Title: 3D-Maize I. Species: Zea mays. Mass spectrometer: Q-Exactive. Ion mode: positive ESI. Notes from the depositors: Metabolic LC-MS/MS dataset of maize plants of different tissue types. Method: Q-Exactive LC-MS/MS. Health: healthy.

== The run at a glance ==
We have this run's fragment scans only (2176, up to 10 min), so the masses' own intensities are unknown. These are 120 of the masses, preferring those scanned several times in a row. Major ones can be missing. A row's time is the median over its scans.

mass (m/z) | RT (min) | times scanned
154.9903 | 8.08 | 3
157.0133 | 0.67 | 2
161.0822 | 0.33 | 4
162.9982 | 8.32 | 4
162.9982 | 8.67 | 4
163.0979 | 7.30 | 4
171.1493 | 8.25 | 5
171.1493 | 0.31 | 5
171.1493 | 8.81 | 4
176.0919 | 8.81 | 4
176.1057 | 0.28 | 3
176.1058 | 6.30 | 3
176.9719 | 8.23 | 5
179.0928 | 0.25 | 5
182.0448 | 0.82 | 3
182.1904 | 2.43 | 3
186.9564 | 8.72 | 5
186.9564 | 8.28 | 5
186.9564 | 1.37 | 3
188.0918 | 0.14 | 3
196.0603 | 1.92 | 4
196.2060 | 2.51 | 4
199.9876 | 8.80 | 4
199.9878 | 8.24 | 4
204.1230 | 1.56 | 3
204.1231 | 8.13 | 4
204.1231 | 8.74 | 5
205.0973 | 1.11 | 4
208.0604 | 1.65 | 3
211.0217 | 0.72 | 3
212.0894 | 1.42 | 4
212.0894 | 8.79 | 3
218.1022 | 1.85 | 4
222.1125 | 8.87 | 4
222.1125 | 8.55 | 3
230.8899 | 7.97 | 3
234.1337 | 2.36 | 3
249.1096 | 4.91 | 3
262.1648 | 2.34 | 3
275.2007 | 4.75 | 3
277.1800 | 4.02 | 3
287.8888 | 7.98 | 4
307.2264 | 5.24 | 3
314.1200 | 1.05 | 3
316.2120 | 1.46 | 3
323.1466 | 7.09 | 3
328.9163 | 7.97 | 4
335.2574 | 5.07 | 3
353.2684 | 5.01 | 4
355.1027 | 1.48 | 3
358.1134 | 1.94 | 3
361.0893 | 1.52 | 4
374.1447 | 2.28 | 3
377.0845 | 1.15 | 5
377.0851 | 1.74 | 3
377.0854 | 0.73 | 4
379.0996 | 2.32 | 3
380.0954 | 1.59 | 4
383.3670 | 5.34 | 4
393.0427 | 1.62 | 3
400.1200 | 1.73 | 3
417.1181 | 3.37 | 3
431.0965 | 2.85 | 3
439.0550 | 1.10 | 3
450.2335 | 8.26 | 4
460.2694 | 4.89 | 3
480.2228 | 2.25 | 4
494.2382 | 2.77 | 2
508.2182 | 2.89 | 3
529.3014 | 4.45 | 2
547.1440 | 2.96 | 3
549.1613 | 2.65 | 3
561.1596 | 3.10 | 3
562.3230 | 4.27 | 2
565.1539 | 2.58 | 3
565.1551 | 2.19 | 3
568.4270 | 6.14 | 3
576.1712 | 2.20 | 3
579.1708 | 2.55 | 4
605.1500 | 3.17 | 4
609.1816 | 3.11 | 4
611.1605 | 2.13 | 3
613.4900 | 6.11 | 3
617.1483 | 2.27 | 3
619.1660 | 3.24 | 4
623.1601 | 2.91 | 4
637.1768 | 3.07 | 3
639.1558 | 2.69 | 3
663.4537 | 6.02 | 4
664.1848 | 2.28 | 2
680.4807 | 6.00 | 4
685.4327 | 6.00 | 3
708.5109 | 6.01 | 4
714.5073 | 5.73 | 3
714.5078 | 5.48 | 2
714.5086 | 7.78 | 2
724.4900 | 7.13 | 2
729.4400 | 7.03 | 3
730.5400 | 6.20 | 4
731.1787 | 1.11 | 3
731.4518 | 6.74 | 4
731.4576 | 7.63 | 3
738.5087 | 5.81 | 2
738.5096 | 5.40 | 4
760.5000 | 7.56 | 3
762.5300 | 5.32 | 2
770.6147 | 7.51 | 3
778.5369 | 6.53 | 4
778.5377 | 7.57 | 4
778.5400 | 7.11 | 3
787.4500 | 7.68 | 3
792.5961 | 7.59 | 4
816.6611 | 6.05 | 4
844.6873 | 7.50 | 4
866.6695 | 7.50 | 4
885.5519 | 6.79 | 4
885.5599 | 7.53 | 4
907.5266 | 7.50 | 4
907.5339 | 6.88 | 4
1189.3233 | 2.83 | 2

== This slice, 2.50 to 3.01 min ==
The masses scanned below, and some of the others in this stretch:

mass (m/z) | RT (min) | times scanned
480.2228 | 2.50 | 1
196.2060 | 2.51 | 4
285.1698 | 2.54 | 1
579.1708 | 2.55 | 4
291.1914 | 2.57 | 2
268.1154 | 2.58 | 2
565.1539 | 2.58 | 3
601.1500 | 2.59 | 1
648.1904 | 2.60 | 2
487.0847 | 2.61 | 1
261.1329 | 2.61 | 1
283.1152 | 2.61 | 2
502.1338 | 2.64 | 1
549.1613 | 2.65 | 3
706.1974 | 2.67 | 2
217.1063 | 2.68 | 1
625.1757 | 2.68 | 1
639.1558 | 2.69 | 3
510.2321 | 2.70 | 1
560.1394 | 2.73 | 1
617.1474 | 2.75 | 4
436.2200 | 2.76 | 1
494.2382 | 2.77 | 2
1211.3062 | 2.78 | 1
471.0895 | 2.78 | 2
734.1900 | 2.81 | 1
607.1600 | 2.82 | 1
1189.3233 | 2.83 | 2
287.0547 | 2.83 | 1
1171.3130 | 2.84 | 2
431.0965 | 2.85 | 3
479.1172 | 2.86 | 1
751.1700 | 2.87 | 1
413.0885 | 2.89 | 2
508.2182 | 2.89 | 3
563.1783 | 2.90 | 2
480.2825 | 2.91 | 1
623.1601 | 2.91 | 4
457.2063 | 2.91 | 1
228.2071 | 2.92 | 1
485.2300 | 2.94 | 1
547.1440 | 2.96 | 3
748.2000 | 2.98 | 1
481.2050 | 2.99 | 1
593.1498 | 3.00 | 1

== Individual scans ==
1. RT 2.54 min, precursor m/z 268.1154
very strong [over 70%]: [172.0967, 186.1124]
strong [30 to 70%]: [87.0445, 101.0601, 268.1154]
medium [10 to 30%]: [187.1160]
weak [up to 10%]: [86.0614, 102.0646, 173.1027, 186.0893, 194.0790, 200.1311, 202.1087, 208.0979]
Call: Likely formula C11H19NO5 ([M+Na]+, ion C11H19NNaO5+). This ion alone may not settle the call. (p = 0.85).
Fragment ions: 87.0445 C4H7O2+; 101.0601 C5H9O2+; 172.0967 C8H14NO3+ loss of C3H5NaO2; 186.1124 C9H16NO3+ loss of C2H3NaO2; 194.0790 C8H13NNaO3+ loss of C3H6O2; 208.0979 C11H14NO3+; 268.1154 C11H19NNaO5+ precursor

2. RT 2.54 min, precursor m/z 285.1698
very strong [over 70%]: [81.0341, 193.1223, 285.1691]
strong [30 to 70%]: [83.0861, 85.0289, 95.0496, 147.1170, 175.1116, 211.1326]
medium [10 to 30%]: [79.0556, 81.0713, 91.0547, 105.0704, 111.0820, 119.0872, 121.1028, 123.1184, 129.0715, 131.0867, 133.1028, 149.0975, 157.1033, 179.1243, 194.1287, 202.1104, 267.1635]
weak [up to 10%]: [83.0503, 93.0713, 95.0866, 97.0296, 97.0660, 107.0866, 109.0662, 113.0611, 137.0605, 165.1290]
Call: Likely formula C15H24O5 ([M+H]+, ion C15H25O5+). (p = 0.71).
Structure candidates for C15H24O5 [M+H]+, most likely first: O=C(CCCCCCCc1ccco1)OCC(O)CO (in silico) 11%; CCC=CCC1C(=O)CCC1CC(=O)OCC(O)CO 10%; other 79%
Fragment ions: 81.0341 C5H5O+; 83.0503 C5H7O+; 83.0861 C6H11+; 85.0289 C4H5O2+; 91.0547 C7H7+; 95.0496 C6H7O+; 95.0866 C7H11+; 97.0296 C5H5O2+; 97.0660 C6H9O+; 105.0704 C8H9+; 107.0866 C8H11+; 131.0867 C10H11+; 137.0605 C8H9O2+; 147.1170 C11H15+; 175.1116 C12H15O+; 193.1223 C12H17O2+ loss of C3H8O3; 211.1326 C12H19O3+ loss of C3H6O2; 285.1691 C15H25O5+ precursor

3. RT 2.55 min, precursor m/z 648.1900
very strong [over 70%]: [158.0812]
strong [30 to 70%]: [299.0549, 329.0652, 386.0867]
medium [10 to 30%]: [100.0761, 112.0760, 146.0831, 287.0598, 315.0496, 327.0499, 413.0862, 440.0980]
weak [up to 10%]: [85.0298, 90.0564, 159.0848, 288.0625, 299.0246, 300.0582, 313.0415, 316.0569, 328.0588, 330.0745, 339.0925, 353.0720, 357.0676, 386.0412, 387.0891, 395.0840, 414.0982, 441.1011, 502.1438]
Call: Fragments with one fitting formula: 112.0760 C6H10NO+, 100.0761 C5H10NO+. Tentative formulas, best first: C23H39NO18P+ 0.48; C28H35NNaO15+ 0.13. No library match.

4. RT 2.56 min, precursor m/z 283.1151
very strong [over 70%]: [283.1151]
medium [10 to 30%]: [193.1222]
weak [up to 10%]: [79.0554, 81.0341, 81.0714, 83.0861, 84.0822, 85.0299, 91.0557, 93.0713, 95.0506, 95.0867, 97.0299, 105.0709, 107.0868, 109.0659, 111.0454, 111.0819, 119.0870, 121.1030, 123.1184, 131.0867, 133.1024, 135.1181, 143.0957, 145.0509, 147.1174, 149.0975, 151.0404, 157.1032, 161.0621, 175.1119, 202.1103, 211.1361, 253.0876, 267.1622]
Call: Tentative composition C12H20NaO6+.

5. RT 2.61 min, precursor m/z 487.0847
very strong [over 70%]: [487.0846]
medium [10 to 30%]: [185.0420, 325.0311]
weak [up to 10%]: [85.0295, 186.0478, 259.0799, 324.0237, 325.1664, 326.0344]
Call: [M+Na]+ of C21H20O12; a weak lead is Hyperoside, O=c1c(OC2OC(CO)C(O)C(O)C2O)c(-c2ccc(O)c(O)c2)oc2cc(O)cc(O)c12 or something close to it. (p = 0.64).
Fragment ions: 185.0420 C6H10NaO5+; 324.0237 C15H9NaO7+•; 325.0311 C15H10NaO7+; 487.0846 C21H20NaO12+ precursor

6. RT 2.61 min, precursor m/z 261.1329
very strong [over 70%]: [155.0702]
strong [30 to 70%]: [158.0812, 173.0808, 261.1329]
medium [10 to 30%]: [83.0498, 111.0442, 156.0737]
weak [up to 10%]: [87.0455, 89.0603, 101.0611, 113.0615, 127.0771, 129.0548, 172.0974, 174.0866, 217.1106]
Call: Reads as magnesium adduct ion (MgC12H19N3O2+). (p = 0.65)

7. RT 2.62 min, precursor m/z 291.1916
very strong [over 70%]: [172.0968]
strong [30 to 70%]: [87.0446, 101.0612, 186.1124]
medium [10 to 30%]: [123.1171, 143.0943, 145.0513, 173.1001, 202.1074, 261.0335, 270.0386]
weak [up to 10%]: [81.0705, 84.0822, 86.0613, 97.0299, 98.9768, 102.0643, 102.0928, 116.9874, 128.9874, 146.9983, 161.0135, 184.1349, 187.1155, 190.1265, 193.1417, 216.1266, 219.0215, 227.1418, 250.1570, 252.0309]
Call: Fragments with one fitting formula: 123.1171 C9H15+, 87.0446 C4H7O2+, 81.0705 C6H9+. Tentative formulas, best first: C13H27N2O5+ 0.40. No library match.

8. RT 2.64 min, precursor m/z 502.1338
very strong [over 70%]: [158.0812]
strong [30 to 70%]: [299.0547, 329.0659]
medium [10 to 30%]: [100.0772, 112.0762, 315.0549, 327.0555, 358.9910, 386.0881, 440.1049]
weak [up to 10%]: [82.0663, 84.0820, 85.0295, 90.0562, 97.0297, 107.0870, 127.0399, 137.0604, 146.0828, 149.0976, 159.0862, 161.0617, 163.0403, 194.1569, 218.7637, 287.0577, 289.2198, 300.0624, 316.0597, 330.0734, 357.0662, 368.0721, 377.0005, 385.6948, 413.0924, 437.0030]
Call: Likely formula C24H23NO11 ([M+H]+, ion C24H24NO11+). (p = 0.79).
Fragment ions: 85.0295 C4H5O2+; 112.0762 C6H10NO+; 127.0399 C6H7O3+; 137.0604 C8H9O2+; 158.0812 C7H12NO3+; 299.0547 C16H11O6+; 329.0659 C17H13O7+; 386.0881 C19H16NO8+

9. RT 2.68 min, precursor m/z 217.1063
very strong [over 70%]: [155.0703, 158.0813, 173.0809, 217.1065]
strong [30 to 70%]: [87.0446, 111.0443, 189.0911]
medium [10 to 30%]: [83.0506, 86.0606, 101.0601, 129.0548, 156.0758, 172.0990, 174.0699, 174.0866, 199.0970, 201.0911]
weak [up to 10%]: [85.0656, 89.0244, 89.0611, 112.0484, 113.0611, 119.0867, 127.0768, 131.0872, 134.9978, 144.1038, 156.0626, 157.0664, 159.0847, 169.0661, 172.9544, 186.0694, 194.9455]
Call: Tentatively Lactone G (AA-DEG), O=C1CCCCC(=O)OCCOCCO1 (C10H16O5, [M+H]+). This scan alone may not settle the call. (p = 0.58).
Structure candidates for C10H16O5 [M+H]+, most likely first: Lactone G (AA-DEG), O=C1CCCCC(=O)OCCOCCO1 58%; other 42%
Fragment ions: 87.0446 C4H7O2+; 101.0601 C5H9O2+; 111.0443 C6H7O2+; 129.0548 C6H9O3+ loss of C4H8O2; 155.0703 C8H11O3+ loss of C2H6O2; 173.0809 C8H13O4+ loss of C2H4O; 199.0970 C10H15O4+ loss of H2O; 217.1065 C10H17O5+ precursor

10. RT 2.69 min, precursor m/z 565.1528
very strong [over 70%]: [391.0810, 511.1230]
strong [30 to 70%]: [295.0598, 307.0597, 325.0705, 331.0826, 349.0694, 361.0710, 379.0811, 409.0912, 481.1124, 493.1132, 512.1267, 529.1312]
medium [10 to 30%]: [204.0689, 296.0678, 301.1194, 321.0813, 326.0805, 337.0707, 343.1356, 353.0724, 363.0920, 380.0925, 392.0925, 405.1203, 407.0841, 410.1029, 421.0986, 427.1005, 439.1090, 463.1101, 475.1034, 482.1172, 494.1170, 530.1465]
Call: The ion is C26H29O14+. This scan alone may not settle the call. (p = 0.95).
Structure candidates for C26H28O14 [M+H]+, most likely first: Schaftoside, O=c1cc(-c2ccc(O)cc2)oc2c(C3OCC(O)C(O)C3O)c(O)c(C3OC(CO)C(O)C(O)C3O)c(O)c12 6%; O=c1c(C2OCC(O)C(O)C2O)c(-c2ccc(O)cc2)oc2cc(O)c(C3OC(CO)C(O)C(O)C3O)c(O)c12 5%; O=c1c(C2OCC(O)C(O)C2O)c(-c2ccc(O)cc2)oc2c(C3OC(CO)C(O)C(O)C3O)c(O)cc(O)c12 4%; Isoschaftoside, O=c1cc(-c2ccc(O)cc2)oc2c(C3OC(CO)C(O)C(O)C3O)c(O)c(C3OCC(O)C(O)C3O)c(O)c12 4%; CC(O)C(O)C(O)C(=O)c1c(O)c(C2OC(CO)C(O)C(O)C2O)c(O)c2c(=O)cc(-c3ccc(O)cc3)oc12 3%; other 78%
Fragment ions: 295.0598 C17H11O5+; 296.0678 C17H12O5+•; 307.0597 C18H11O5+; 321.0813 C12H17O10+; 325.0705 C18H13O6+; 326.0805 C18H14O6+•; 331.0826 C17H15O7+; 337.0707 C19H13O6+; 353.0724 C12H17O12+; 363.0920 C14H19O11+; 405.1203 C20H21O9+; 407.0841 C15H19O13+; 421.0986 C16H21O13+; 439.1090 C16H23O14+; 463.1101 C18H23O14+; 475.1034 C26H19O9+; 481.1124 C25H21O10+; 493.1132 C26H21O10+; 511.1230 C26H23O11+ loss of 3 H2O

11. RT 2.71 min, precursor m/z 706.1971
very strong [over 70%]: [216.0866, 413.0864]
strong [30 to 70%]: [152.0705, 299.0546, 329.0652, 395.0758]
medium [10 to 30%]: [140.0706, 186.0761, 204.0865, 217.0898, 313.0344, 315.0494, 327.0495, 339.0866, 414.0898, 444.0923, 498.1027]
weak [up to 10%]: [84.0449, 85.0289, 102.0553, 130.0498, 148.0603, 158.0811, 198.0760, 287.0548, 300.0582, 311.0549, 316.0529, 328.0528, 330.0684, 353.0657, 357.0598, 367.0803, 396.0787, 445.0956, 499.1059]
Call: Tentative composition C32H36NO17+. (p = 0.56).
Fragment ions: 84.0449 C4H6NO+; 85.0289 C4H5O2+; 102.0553 C4H8NO2+; 130.0498 C5H8NO3+; 140.0706 C7H10NO2+; 148.0603 C5H10NO4+; 152.0705 C8H10NO2+; 158.0811 C7H12NO3+; 186.0761 C8H12NO4+; 198.0760 C9H12NO4+; 204.0865 C8H14NO5+; 216.0866 C9H14NO5+; 287.0548 C15H11O6+; 299.0546 C16H11O6+; 311.0549 C17H11O6+; 313.0344 C16H9O7+; 315.0494 C16H11O7+; 327.0495 C17H11O7+; 329.0652 C17H13O7+; 339.0866 C19H15O6+; 353.0657 C19H13O7+; 357.0598 C18H13O8+; 367.0803 C20H15O7+; 395.0758 C21H15O8+; 413.0864 C21H17O9+; 444.0923 C21H18NO10+; 498.1027 C24H20NO11+

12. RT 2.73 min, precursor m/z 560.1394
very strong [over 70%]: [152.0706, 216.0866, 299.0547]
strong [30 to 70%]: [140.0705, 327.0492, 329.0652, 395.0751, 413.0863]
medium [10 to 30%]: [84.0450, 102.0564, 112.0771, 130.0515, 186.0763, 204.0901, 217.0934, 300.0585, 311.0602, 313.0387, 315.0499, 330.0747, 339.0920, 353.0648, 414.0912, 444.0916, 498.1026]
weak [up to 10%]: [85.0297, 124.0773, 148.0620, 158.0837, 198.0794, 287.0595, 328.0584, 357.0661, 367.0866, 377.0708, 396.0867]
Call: Tentative composition C26H26NO13+. (p = 0.56).
Fragment ions: 84.0450 C4H6NO+; 140.0705 C7H10NO2+; 152.0706 C8H10NO2+; 186.0763 C8H12NO4+; 216.0866 C9H14NO5+; 299.0547 C16H11O6+; 311.0602 C10H15O11+; 315.0499 C16H11O7+; 327.0492 C17H11O7+; 329.0652 C17H13O7+; 330.0747 C17H14O7+•; 339.0920 C12H19O11+; 353.0648 C19H13O7+; 357.0661 C11H17O13+; 367.0866 C13H19O12+; 377.0708 C14H17O12+; 395.0751 C21H15O8+; 396.0867 C24H14NO5+; 413.0863 C21H17O9+; 444.0916 C21H18NO10+; 498.1026 C24H20NO11+ loss of C2H6O2

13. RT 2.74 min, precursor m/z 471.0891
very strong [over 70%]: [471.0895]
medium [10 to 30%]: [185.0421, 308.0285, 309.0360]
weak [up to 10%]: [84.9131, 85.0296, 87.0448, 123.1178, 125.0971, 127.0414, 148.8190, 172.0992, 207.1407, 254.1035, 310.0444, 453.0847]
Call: The ion is C21H20NaO11+. This scan alone may not settle the call. (p = 0.95).
Fragment ions: 87.0448 C4H7O2+; 125.0971 C8H13O+; 185.0421 C6H10NaO5+; 308.0285 C15H9NaO6+•; 310.0444 C15H11NaO6+•; 471.0895 C21H20NaO11+ precursor

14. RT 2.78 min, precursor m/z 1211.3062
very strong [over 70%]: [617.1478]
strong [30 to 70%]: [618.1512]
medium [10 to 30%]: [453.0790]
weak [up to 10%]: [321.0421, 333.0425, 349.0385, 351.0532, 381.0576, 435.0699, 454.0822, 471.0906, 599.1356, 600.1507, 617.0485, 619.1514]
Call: The ion is C54H60NaO30+. Some main peaks are unassigned, so the spectrum may be mixed.

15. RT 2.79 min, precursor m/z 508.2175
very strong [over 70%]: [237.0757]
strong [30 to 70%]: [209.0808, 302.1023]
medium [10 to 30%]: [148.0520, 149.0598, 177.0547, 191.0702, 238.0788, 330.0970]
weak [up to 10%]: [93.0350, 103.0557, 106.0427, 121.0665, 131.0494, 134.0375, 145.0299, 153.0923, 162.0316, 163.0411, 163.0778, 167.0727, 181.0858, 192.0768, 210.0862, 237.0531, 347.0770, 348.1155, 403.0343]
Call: Tentative composition C25H34NO10+. (p = 0.81).
Fragment ions: 131.0494 C9H7O+; 148.0520 C9H8O2+•; 149.0598 C9H9O2+; 177.0547 C10H9O3+; 181.0858 C10H13O3+; 191.0702 C11H11O3+; 209.0808 C11H13O4+; 237.0757 C12H13O5+; 302.1023 C16H16NO5+; 330.0970 C17H16NO6+; 347.0770 C17H15O8+

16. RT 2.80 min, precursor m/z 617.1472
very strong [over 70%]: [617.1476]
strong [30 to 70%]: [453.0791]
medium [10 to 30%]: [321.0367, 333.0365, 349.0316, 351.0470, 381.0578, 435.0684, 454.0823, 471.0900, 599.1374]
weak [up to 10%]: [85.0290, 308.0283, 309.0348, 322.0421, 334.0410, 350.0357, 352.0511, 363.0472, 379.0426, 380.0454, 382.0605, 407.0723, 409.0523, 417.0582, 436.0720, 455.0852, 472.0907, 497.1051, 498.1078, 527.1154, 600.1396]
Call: Likely 2''-O-rhamnosylisoorietin, CC1OC(OC2C(c3c(O)cc4oc(-c5ccc(O)c(O)c5)cc(=O)c4c3O)OC(CO)C(O)C2O)C(O)C(O)C1O or a close isomer (C27H30O15, [M+Na]+). (p = 0.85).
Structure candidates for C27H30O15 [M+Na]+, most likely first: 2''-O-rhamnosylisoorietin, CC1OC(OC2C(c3c(O)cc4oc(-c5ccc(O)c(O)c5)cc(=O)c4c3O)OC(CO)C(O)C2O)C(O)C(O)C1O 33%; Orientin 2''-O-rhamnoside, CC1OC(OC2C(c3c(O)cc(O)c4c(=O)cc(-c5ccc(O)c(O)c5)oc34)OC(CO)C(O)C2O)C(O)C(O)C1O 4%; other 63%
Fragment ions: 85.0290 C4H5O2+; 321.0367 C16H10NaO6+; 333.0365 C17H10NaO6+; 349.0316 C17H10NaO7+; 351.0470 C17H12NaO7+; 379.0426 C18H12NaO8+; 381.0578 C18H14NaO8+; 409.0523 C19H14NaO9+; 435.0684 C21H16NaO9+; 453.0791 C21H18NaO10+; 471.0900 C21H20NaO11+; 497.1051 C23H22NaO11+; 599.1374 C27H28NaO14+ loss of H2O; 617.1476 C27H30NaO15+ precursor

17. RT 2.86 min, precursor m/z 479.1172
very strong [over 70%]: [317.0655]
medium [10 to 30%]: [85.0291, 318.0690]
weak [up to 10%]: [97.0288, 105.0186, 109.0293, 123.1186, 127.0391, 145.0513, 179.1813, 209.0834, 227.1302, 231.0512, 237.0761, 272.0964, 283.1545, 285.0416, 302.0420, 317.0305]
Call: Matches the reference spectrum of Isorhamnetin-3-O-glucoside. Formula C22H22O12, ion [M+H]+, structure COc1cc(-c2oc3cc(O)cc(O)c3c(=O)c2OC2OC(CO)C(O)C(O)C2O)ccc1O. No standard was run, so an isomer is possible.
Fragment ions: 85.0291 C4H5O2+; 97.0288 C5H5O2+; 109.0293 C6H5O2+; 127.0391 C6H7O3+; 317.0655 C16H13O7+

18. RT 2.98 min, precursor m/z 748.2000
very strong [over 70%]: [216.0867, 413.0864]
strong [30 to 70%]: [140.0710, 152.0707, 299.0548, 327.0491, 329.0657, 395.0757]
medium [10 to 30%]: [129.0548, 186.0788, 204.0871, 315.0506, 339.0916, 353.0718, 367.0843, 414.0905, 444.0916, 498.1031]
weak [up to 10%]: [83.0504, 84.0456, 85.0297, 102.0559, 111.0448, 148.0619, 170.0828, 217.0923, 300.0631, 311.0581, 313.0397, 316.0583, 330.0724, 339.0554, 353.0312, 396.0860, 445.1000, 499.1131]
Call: Fragments with one fitting formula: 140.0710 C7H10NO2+, 111.0448 C6H7O2+. No formula scored well. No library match.

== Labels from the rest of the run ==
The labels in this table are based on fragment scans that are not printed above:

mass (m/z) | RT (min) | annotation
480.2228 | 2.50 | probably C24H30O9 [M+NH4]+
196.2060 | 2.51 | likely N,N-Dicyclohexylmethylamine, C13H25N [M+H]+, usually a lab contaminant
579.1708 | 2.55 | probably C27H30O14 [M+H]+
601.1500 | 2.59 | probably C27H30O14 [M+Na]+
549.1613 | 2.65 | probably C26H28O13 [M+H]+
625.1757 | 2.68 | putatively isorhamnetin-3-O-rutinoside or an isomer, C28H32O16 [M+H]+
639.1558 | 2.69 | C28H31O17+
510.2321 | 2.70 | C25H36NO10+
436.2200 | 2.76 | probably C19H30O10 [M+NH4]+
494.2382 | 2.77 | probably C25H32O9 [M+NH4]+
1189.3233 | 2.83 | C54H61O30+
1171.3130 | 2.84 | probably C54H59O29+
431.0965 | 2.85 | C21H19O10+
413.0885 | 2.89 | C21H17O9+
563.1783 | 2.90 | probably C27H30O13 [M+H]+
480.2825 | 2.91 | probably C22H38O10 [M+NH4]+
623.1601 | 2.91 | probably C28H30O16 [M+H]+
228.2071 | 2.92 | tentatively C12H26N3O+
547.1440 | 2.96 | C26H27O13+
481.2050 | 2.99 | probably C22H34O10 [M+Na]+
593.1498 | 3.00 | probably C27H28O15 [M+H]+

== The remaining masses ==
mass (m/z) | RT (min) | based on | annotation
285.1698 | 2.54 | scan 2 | probably C15H24O5 [M+H]+
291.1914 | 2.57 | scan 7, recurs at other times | unlabelled (perhaps background, or a peak's tail)
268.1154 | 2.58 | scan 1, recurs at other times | probably C11H19NO5 [M+Na]+ (perhaps background, or a peak's tail)
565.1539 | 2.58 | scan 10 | probably C26H29O14+
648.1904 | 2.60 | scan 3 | unlabelled
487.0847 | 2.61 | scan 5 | tentatively Hyperoside or an isomer, C21H20O12 [M+Na]+
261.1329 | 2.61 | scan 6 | probably a magnesium adduct ion
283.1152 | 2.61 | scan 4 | tentatively C12H20NaO6+
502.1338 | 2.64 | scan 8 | probably C24H23NO11 [M+H]+
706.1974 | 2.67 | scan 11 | tentatively C32H36NO17+
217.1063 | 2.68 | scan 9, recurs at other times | tentatively Lactone G (AA-DEG), C10H16O5 [M+H]+, usually a lab contaminant (perhaps background, or a peak's tail)
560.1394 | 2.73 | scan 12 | tentatively C26H26NO13+
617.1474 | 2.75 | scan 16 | likely 2''-O-rhamnosylisoorietin or an isomer, C27H30O15 [M+Na]+
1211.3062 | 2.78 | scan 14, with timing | probably [2M+Na]+ of the molecule that gives 617.1474 (likely 2''-O-rhamnosylisoorietin or an isomer)
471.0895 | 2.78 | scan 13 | probably C21H20NaO11+
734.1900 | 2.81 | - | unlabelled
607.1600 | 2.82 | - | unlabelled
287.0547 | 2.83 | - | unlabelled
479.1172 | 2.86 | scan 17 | putatively Isorhamnetin-3-O-glucoside or an isomer, C22H22O12 [M+H]+
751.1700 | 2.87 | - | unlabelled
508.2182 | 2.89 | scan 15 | tentatively C25H34NO10+
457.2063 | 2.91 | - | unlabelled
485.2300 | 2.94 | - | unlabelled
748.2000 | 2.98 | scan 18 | unlabelled

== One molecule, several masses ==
- At 2.75 min, 2 masses probably come from one molecule, likely 2''-O-rhamnosylisoorietin or an isomer (C27H30O15): 617.1474 [M+Na]+ and 1211.3062 [2M+Na]+.